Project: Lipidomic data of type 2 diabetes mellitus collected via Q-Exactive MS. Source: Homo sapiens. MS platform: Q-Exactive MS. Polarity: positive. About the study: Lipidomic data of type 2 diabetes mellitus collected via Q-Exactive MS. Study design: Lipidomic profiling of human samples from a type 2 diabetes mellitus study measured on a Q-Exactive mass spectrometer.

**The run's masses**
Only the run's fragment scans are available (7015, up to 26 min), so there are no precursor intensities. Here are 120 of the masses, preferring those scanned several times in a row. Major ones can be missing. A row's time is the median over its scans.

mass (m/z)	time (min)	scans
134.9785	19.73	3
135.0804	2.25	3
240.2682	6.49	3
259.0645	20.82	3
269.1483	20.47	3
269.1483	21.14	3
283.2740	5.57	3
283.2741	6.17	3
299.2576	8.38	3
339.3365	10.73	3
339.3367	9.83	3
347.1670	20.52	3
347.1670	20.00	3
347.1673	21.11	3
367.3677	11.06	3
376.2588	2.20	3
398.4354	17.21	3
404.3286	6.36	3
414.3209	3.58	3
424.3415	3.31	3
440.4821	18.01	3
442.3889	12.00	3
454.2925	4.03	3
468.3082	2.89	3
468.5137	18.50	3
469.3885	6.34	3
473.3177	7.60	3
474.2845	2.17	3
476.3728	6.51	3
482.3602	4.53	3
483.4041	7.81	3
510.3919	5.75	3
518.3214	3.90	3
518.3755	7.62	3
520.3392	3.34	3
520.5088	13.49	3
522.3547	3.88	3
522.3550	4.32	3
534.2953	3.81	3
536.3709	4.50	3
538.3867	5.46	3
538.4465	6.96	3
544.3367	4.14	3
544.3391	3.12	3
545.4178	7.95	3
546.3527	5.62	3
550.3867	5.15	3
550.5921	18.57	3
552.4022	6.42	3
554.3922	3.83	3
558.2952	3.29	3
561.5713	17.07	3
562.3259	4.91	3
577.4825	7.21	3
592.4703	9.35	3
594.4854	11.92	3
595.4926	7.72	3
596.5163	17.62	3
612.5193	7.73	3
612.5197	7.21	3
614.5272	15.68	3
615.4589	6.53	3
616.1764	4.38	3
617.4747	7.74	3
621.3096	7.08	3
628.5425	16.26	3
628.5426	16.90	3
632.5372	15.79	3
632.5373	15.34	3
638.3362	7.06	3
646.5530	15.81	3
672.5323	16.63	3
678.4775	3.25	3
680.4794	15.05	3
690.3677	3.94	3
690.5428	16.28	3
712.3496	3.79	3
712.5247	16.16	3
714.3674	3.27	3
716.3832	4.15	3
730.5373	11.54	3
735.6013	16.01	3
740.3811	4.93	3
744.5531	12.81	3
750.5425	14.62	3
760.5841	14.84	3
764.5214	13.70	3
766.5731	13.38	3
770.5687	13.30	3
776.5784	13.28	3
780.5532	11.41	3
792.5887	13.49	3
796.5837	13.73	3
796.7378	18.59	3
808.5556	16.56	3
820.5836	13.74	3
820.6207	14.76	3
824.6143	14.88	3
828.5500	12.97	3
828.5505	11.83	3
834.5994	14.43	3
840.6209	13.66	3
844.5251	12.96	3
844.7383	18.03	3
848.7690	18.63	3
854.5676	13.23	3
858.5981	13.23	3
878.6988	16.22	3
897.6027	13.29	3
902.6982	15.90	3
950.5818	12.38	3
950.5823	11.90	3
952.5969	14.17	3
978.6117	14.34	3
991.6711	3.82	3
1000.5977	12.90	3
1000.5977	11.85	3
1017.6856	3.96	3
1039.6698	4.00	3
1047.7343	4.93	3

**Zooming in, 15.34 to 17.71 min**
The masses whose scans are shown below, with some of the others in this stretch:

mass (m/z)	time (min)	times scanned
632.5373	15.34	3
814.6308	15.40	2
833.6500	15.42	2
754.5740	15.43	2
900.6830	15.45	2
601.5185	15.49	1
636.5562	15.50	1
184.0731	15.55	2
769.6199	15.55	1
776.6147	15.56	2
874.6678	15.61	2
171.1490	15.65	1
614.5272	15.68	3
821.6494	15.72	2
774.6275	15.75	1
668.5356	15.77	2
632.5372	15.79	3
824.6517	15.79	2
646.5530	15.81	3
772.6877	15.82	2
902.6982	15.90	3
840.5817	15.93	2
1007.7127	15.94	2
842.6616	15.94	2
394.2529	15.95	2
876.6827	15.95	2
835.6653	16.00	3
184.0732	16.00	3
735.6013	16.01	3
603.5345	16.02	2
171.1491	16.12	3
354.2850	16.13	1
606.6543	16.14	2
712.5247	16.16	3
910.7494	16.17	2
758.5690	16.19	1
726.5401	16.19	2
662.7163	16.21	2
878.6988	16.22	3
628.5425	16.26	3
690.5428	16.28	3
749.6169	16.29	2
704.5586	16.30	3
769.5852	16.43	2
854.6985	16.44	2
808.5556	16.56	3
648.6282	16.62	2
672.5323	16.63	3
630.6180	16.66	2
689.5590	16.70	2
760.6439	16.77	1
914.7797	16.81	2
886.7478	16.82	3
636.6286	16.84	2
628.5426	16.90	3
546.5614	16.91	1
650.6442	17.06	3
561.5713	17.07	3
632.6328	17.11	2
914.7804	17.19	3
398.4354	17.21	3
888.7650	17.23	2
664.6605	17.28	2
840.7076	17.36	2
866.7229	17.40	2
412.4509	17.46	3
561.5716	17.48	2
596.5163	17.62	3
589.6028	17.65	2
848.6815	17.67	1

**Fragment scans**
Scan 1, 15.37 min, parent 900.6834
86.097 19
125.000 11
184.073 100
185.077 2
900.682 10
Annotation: Ion formula C54H95NO7P+; adduct and structure open.
Peaks:
  900.682 precursor
  184.073 C5H15NO4P+
  125.000 C2H6O4P+
  86.097 C5H12N+

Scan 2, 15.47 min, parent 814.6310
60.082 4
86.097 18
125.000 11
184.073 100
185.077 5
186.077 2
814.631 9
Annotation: Level 3: PC 38:2 | C46H88NO8P | [M+H]+.
Peaks:
  814.631 precursor
  184.073 C5H15NO4P+
  125.000 C2H6O4P+
  86.097 C5H12N+

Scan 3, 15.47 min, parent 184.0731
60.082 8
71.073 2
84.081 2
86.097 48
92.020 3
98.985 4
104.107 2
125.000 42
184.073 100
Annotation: Ion formula C5H15NO4P+; adduct and structure open. Possibly formed in the source.
Peaks:
  184.073 precursor
  125.000 C2H6O4P+
  104.107 C5H14NO+
  98.985 H4O4P+
  86.097 C5H12N+
  84.081 C5H10N+
  60.082 C3H10N+

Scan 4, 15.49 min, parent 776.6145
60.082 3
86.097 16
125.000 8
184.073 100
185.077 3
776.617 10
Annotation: Fragments are those of a phosphatidylcholine. Mass fits PC 35:0, C43H86NO8P, as [M+H]+.
Peaks:
  776.617 precursor
  184.073 C5H15NO4P+
  125.000 C2H6O4P+
  86.097 C5H12N+

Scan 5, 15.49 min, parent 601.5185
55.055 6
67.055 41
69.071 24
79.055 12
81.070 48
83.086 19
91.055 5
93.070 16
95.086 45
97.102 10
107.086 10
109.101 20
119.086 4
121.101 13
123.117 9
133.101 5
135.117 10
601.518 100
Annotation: Likely formula C39H70O5 ([M+H-H2O]+, ion C39H69O4+). Likely class: Glycerolipids.
Peaks:
  601.518 precursor
  135.117 C10H15+
  133.101 C10H13+
  123.117 C9H15+
  121.101 C9H13+
  119.086 C9H11+
  109.101 C8H13+
  107.086 C8H11+
  97.102 C7H13+
  95.086 C7H11+
  93.070 C7H9+
  91.055 C7H7+
  83.086 C6H11+
  81.070 C6H9+
  79.055 C6H7+
  69.071 C5H9+
  67.055 C5H7+
  55.055 C4H7+

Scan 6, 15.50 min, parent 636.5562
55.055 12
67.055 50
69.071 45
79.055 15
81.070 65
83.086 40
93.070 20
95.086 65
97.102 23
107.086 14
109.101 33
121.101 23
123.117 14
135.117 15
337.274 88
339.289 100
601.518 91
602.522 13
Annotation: Elutes with scan 5, and together they fit one molecule, C39H70O5, as [M+H-H2O]+ there and [M+NH4]+ here. [M+NH4]+ of DG 18:1_18:2, C39H70O5 (rule-based lipid annotation). Double-bond positions are not determined.
Peaks:
  337.274 C21H37O3+
  135.117 C10H15+
  123.117 C9H15+
  121.101 C9H13+
  109.101 C8H13+
  107.086 C8H11+
  97.102 C7H13+
  95.086 C7H11+
  93.070 C7H9+
  83.086 C6H11+
  81.070 C6H9+
  79.055 C6H7+
  69.071 C5H9+
  67.055 C5H7+
  55.055 C4H7+

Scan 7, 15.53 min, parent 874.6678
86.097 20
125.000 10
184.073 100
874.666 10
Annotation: ether phosphatidylcholine; PC O-44:7; C52H92NO7P; [M+H]+.
Peaks:
  874.666 precursor
  184.073 C5H15NO4P+
  125.000 C2H6O4P+
  86.097 C5H12N+

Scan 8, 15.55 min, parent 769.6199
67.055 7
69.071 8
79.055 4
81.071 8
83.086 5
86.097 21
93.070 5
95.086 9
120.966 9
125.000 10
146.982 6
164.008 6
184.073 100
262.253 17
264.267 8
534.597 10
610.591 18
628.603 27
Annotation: Ion formula C44H86N2O6P+; adduct and structure open.
Peaks:
  628.603 C42H78NO2+
  534.597 C37H76N+
  262.253 C18H32N+
  184.073 C5H15NO4P+
  125.000 C2H6O4P+
  95.086 C7H11+
  93.070 C7H9+
  86.097 C5H12N+
  83.086 C6H11+
  81.071 C6H9+
  79.055 C6H7+
  69.071 C5H9+
  67.055 C5H7+

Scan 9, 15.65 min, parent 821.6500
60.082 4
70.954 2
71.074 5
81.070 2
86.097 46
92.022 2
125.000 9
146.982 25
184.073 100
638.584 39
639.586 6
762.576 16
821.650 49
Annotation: Ion formula C46H91N2NaO6P+; adduct and structure open.
Peaks:
  821.650 precursor
  146.982 C2H5NaO4P+
  86.097 C5H12N+

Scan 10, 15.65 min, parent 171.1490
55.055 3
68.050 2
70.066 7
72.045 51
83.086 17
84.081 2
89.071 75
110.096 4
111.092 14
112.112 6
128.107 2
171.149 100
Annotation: Likely formula C9H18N2O ([M+H]+, ion C9H19N2O+).
Peaks:
  171.149 precursor
  112.112 C7H14N+
  111.092 C6H11N2+
  110.096 C7H12N+
  89.071 C3H9N2O+
  83.086 C6H11+
  72.045 C3H6NO+
  70.066 C4H8N+
Possible structures for C9H18N2O [M+H]+ (probability):
  0.28 3-Cyclohexyl-1,1-dimethylurea, CN(C)C(=O)NC1CCCCC1
  0.72 not listed

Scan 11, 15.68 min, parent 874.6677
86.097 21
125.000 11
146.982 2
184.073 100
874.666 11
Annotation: Likely formula C52H92NO7P ([M+H]+, ion C52H93NO7P+).
Peaks:
  874.666 precursor
  184.073 C5H15NO4P+
  125.000 C2H6O4P+
  86.097 C5H12N+

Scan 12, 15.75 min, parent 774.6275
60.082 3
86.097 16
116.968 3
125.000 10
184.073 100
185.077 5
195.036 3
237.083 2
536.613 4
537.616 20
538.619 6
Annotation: A weak lead: PC O-36:2, C44H86NO7P, [M+H]+. What was isolated is the M+2 isotope of that ion.

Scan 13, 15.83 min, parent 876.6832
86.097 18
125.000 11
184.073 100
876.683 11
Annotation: Lipid: PC O-44:6 (C52H94NO7P, [M+H]+).
Peaks:
  876.683 precursor
  184.073 C5H15NO4P+
  125.000 C2H6O4P+
  86.097 C5H12N+

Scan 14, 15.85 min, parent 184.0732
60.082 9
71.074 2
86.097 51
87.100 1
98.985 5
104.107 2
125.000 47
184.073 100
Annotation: Ion formula C5H15NO4P+; adduct and structure open.
Peaks:
  184.073 precursor
  125.000 C2H6O4P+
  98.985 H4O4P+
  86.097 C5H12N+
  60.082 C3H10N+

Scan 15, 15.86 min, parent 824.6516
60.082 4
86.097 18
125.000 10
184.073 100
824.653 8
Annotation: [M+H]+ of PC O-40:4, C48H90NO7P (rule-based lipid annotation). Only the total of carbons and double bonds is known.
Peaks:
  824.653 precursor
  184.073 C5H15NO4P+
  125.000 C2H6O4P+
  86.097 C5H12N+

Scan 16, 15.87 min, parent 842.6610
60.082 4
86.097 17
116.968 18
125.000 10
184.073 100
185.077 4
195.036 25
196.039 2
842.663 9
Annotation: Fragments are those of a phosphatidylcholine. Mass fits PC 40:2, C48H92NO8P, as [M+H]+.
Peaks:
  842.663 precursor
  184.073 C5H15NO4P+
  125.000 C2H6O4P+
  86.097 C5H12N+

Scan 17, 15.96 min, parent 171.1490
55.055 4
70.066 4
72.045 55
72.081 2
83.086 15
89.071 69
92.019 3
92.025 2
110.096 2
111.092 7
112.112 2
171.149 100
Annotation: Likely formula C9H18N2O ([M+H]+, ion C9H19N2O+).
Peaks:
  171.149 precursor
  111.092 C6H11N2+
  89.071 C3H9N2O+
  83.086 C6H11+
  72.045 C3H6NO+
  70.066 C4H8N+
  55.055 C4H7+
Possible structures for C9H18N2O [M+H]+ (probability):
  0.28 3-Cyclohexyl-1,1-dimethylurea, CN(C)C(=O)NC1CCCCC1
  0.72 not listed

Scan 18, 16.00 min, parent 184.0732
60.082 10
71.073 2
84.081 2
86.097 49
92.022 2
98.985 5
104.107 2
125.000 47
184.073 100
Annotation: Ion formula C5H15NO4P+; adduct and structure open.
Peaks:
  184.073 precursor
  125.000 C2H6O4P+
  98.985 H4O4P+
  86.097 C5H12N+
  60.082 C3H10N+

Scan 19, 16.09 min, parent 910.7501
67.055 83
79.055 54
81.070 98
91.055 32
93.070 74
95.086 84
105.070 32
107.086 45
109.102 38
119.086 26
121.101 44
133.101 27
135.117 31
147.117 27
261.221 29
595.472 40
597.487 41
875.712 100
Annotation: Ion formula C57H100NO7+; adduct and structure open.
Peaks:
  875.712 C57H95O6+
  595.472 C39H63O4+
  261.221 C18H29O+
  147.117 C11H15+
  135.117 C10H15+
  133.101 C10H13+
  121.101 C9H13+
  119.086 C9H11+
  109.102 C8H13+
  107.086 C8H11+
  105.070 C8H9+
  95.086 C7H11+
  93.070 C7H9+
  91.055 C7H7+
  81.070 C6H9+
  79.055 C6H7+
  67.055 C5H7+

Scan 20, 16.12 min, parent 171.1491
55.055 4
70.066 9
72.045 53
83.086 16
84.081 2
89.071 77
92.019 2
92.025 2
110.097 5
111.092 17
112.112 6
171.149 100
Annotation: Likely formula C9H18N2O ([M+H]+, ion C9H19N2O+).
Peaks:
  171.149 precursor
  112.112 C7H14N+
  111.092 C6H11N2+
  110.097 C7H12N+
  89.071 C3H9N2O+
  83.086 C6H11+
  72.045 C3H6NO+
  70.066 C4H8N+
  55.055 C4H7+
Possible structures for C9H18N2O [M+H]+ (probability):
  0.28 3-Cyclohexyl-1,1-dimethylurea, CN(C)C(=O)NC1CCCCC1
  0.72 not listed

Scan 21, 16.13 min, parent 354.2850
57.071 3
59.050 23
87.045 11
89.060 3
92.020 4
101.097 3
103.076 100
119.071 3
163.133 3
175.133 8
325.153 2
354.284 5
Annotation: Likely formula C17H36O6 ([M+NH4]+, ion C17H40NO6+). Likely class: Organooxygen compounds.
Peaks:
  354.284 precursor
  175.133 C9H19O3+
  103.076 C5H11O2+
  87.045 C4H7O2+
  59.050 C3H7O+
Possible structures for C17H36O6 [M+NH4]+ (probability):
  0.42 CCCCOCCOCCOCOCCOCCOCCCC
  0.58 not listed

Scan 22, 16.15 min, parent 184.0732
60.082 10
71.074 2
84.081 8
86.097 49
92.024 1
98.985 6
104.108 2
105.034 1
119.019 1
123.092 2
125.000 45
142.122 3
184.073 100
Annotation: Ion formula C5H15NO4P+; adduct and structure open.
Peaks:
  184.073 precursor
  125.000 C2H6O4P+
  98.985 H4O4P+
  86.097 C5H12N+
  84.081 C5H10N+
  60.082 C3H10N+

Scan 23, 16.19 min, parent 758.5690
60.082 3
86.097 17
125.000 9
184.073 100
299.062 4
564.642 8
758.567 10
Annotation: Fragments are those of a phosphatidylcholine. Mass fits PC 34:2, C42H80NO8P, as [M+H]+. Sum composition; the individual chains are not resolved.
Peaks:
  758.567 precursor
  184.073 C5H15NO4P+
  125.000 C2H6O4P+
  86.097 C5H12N+

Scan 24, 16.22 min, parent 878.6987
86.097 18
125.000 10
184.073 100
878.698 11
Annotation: Level 3: PC O-44:5 | C52H96NO7P | [M+H]+. Only the total of carbons and double bonds is known.
Peaks:
  878.698 precursor
  184.073 C5H15NO4P+
  125.000 C2H6O4P+
  86.097 C5H12N+

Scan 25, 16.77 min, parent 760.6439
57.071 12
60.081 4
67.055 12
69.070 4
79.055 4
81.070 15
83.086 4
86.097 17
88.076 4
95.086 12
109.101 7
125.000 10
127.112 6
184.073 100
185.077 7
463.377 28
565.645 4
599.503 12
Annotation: Precursor ion composition C47H86NO6+; no structure assigned.
Peaks:
  599.503 C39H67O4+
  127.112 C8H15O+
  109.101 C8H13+
  95.086 C7H11+
  88.076 C4H10NO+
  86.097 C5H12N+
  83.086 C6H11+
  81.070 C6H9+
  69.070 C5H9+
  67.055 C5H7+
  57.071 C4H9+

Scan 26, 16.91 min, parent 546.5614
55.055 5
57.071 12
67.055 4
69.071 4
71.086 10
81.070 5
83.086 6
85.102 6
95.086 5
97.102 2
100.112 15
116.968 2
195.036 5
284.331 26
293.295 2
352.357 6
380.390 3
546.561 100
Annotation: Likely formula C37H71NO ([M+H]+, ion C37H72NO+).
Peaks:
  546.561 precursor
  380.390 C25H50NO+
  284.331 C19H42N+
  100.112 C6H14N+
  97.102 C7H13+
  95.086 C7H11+
  85.102 C6H13+
  83.086 C6H11+
  81.070 C6H9+
  71.086 C5H11+
  69.071 C5H9+
  67.055 C5H7+
  57.071 C4H9+
  55.055 C4H7+

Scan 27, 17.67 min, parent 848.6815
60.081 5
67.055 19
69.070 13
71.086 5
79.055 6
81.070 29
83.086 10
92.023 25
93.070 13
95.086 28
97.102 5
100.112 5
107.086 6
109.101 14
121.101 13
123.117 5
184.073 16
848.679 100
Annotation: Fragments with one fitting formula: 123.117 C9H15+, 121.101 C9H13+, 109.101 C8H13+, 107.086 C8H11+, 100.112 C6H14N+, 97.102 C7H13+, 95.086 C7H11+, 93.070 C7H9+, 83.086 C6H11+, 81.070 C6H9+, 79.055 C6H7+, 71.086 C5H11+, 69.070 C5H9+, 60.081 C3H10N+.

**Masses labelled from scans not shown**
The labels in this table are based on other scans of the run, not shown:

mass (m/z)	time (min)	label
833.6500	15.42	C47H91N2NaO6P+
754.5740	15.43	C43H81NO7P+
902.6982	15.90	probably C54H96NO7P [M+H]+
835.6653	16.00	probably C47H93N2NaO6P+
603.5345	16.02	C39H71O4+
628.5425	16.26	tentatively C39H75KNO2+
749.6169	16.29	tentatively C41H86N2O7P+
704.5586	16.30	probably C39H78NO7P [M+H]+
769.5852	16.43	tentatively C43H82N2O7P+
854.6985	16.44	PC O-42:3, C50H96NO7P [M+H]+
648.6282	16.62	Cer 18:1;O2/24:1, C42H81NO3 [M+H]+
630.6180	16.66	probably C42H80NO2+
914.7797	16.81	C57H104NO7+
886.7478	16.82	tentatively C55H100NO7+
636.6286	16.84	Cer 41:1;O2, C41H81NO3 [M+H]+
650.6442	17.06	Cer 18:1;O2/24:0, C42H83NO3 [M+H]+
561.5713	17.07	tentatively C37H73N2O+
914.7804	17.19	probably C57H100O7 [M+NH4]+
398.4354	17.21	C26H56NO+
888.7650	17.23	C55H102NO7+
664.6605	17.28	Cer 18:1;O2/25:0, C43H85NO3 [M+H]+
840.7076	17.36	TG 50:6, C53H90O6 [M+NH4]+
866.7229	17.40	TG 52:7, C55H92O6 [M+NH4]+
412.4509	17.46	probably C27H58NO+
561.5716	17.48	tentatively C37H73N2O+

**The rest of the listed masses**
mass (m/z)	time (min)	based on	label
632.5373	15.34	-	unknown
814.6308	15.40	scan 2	PC 38:2, C46H88NO8P [M+H]+
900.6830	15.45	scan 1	C54H95NO7P+
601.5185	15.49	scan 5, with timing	probably [M+H-H2O]+ of the molecule that gives 636.5562 (DG 18:1_18:2)
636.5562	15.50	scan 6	DG 18:1_18:2, C39H70O5 [M+NH4]+
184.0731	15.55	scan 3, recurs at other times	C5H15NO4P+ (perhaps background, or a peak's tail)
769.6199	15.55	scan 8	C44H86N2O6P+
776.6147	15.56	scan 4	PC 35:0, C43H86NO8P [M+H]+
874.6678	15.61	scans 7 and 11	PC O-44:7, C52H92NO7P [M+H]+
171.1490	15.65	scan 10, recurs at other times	probably C9H18N2O [M+H]+ (perhaps background, or a peak's tail)
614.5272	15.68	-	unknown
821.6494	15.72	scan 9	C46H91N2NaO6P+
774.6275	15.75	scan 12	perhaps an isotope peak of C44H87NO7P+
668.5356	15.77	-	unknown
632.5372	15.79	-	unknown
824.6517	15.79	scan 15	PC O-40:4, C48H90NO7P [M+H]+
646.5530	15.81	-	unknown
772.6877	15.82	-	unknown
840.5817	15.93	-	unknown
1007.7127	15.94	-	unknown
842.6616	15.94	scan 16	PC 40:2, C48H92NO8P [M+H]+
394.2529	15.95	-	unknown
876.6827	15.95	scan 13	PC O-44:6, C52H94NO7P [M+H]+
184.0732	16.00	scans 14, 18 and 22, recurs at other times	C5H15NO4P+ (perhaps background, or a peak's tail)
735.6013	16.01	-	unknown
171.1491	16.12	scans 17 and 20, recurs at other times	probably C9H18N2O [M+H]+ (perhaps background, or a peak's tail)
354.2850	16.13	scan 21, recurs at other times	probably C17H36O6 [M+NH4]+ (perhaps background, or a peak's tail)
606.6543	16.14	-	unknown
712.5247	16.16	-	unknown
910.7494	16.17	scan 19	C57H100NO7+
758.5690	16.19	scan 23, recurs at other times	PC 34:2, C42H80NO8P [M+H]+ (perhaps background, or a peak's tail)
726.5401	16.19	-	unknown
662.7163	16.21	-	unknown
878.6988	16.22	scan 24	PC O-44:5, C52H96NO7P [M+H]+
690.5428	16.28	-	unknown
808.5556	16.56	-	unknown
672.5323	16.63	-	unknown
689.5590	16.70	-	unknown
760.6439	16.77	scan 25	C47H86NO6+
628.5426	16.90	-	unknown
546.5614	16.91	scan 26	probably C37H71NO [M+H]+
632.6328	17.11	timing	probably [M+H-H2O]+ of the molecule that gives 650.6442 (Cer 18:1;O2/24:0)
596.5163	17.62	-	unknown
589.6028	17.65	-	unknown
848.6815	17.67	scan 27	unknown

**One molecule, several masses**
- At 15.50 min, 2 masses probably come from one molecule, DG 18:1_18:2 (C39H70O5): 636.5562 [M+NH4]+ and 601.5185 [M+H-H2O]+.
- At 17.06 min, 2 masses probably come from one molecule, Cer 18:1;O2/24:0 (C42H83NO3): 650.6442 [M+H]+ and 632.6328 [M+H-H2O]+.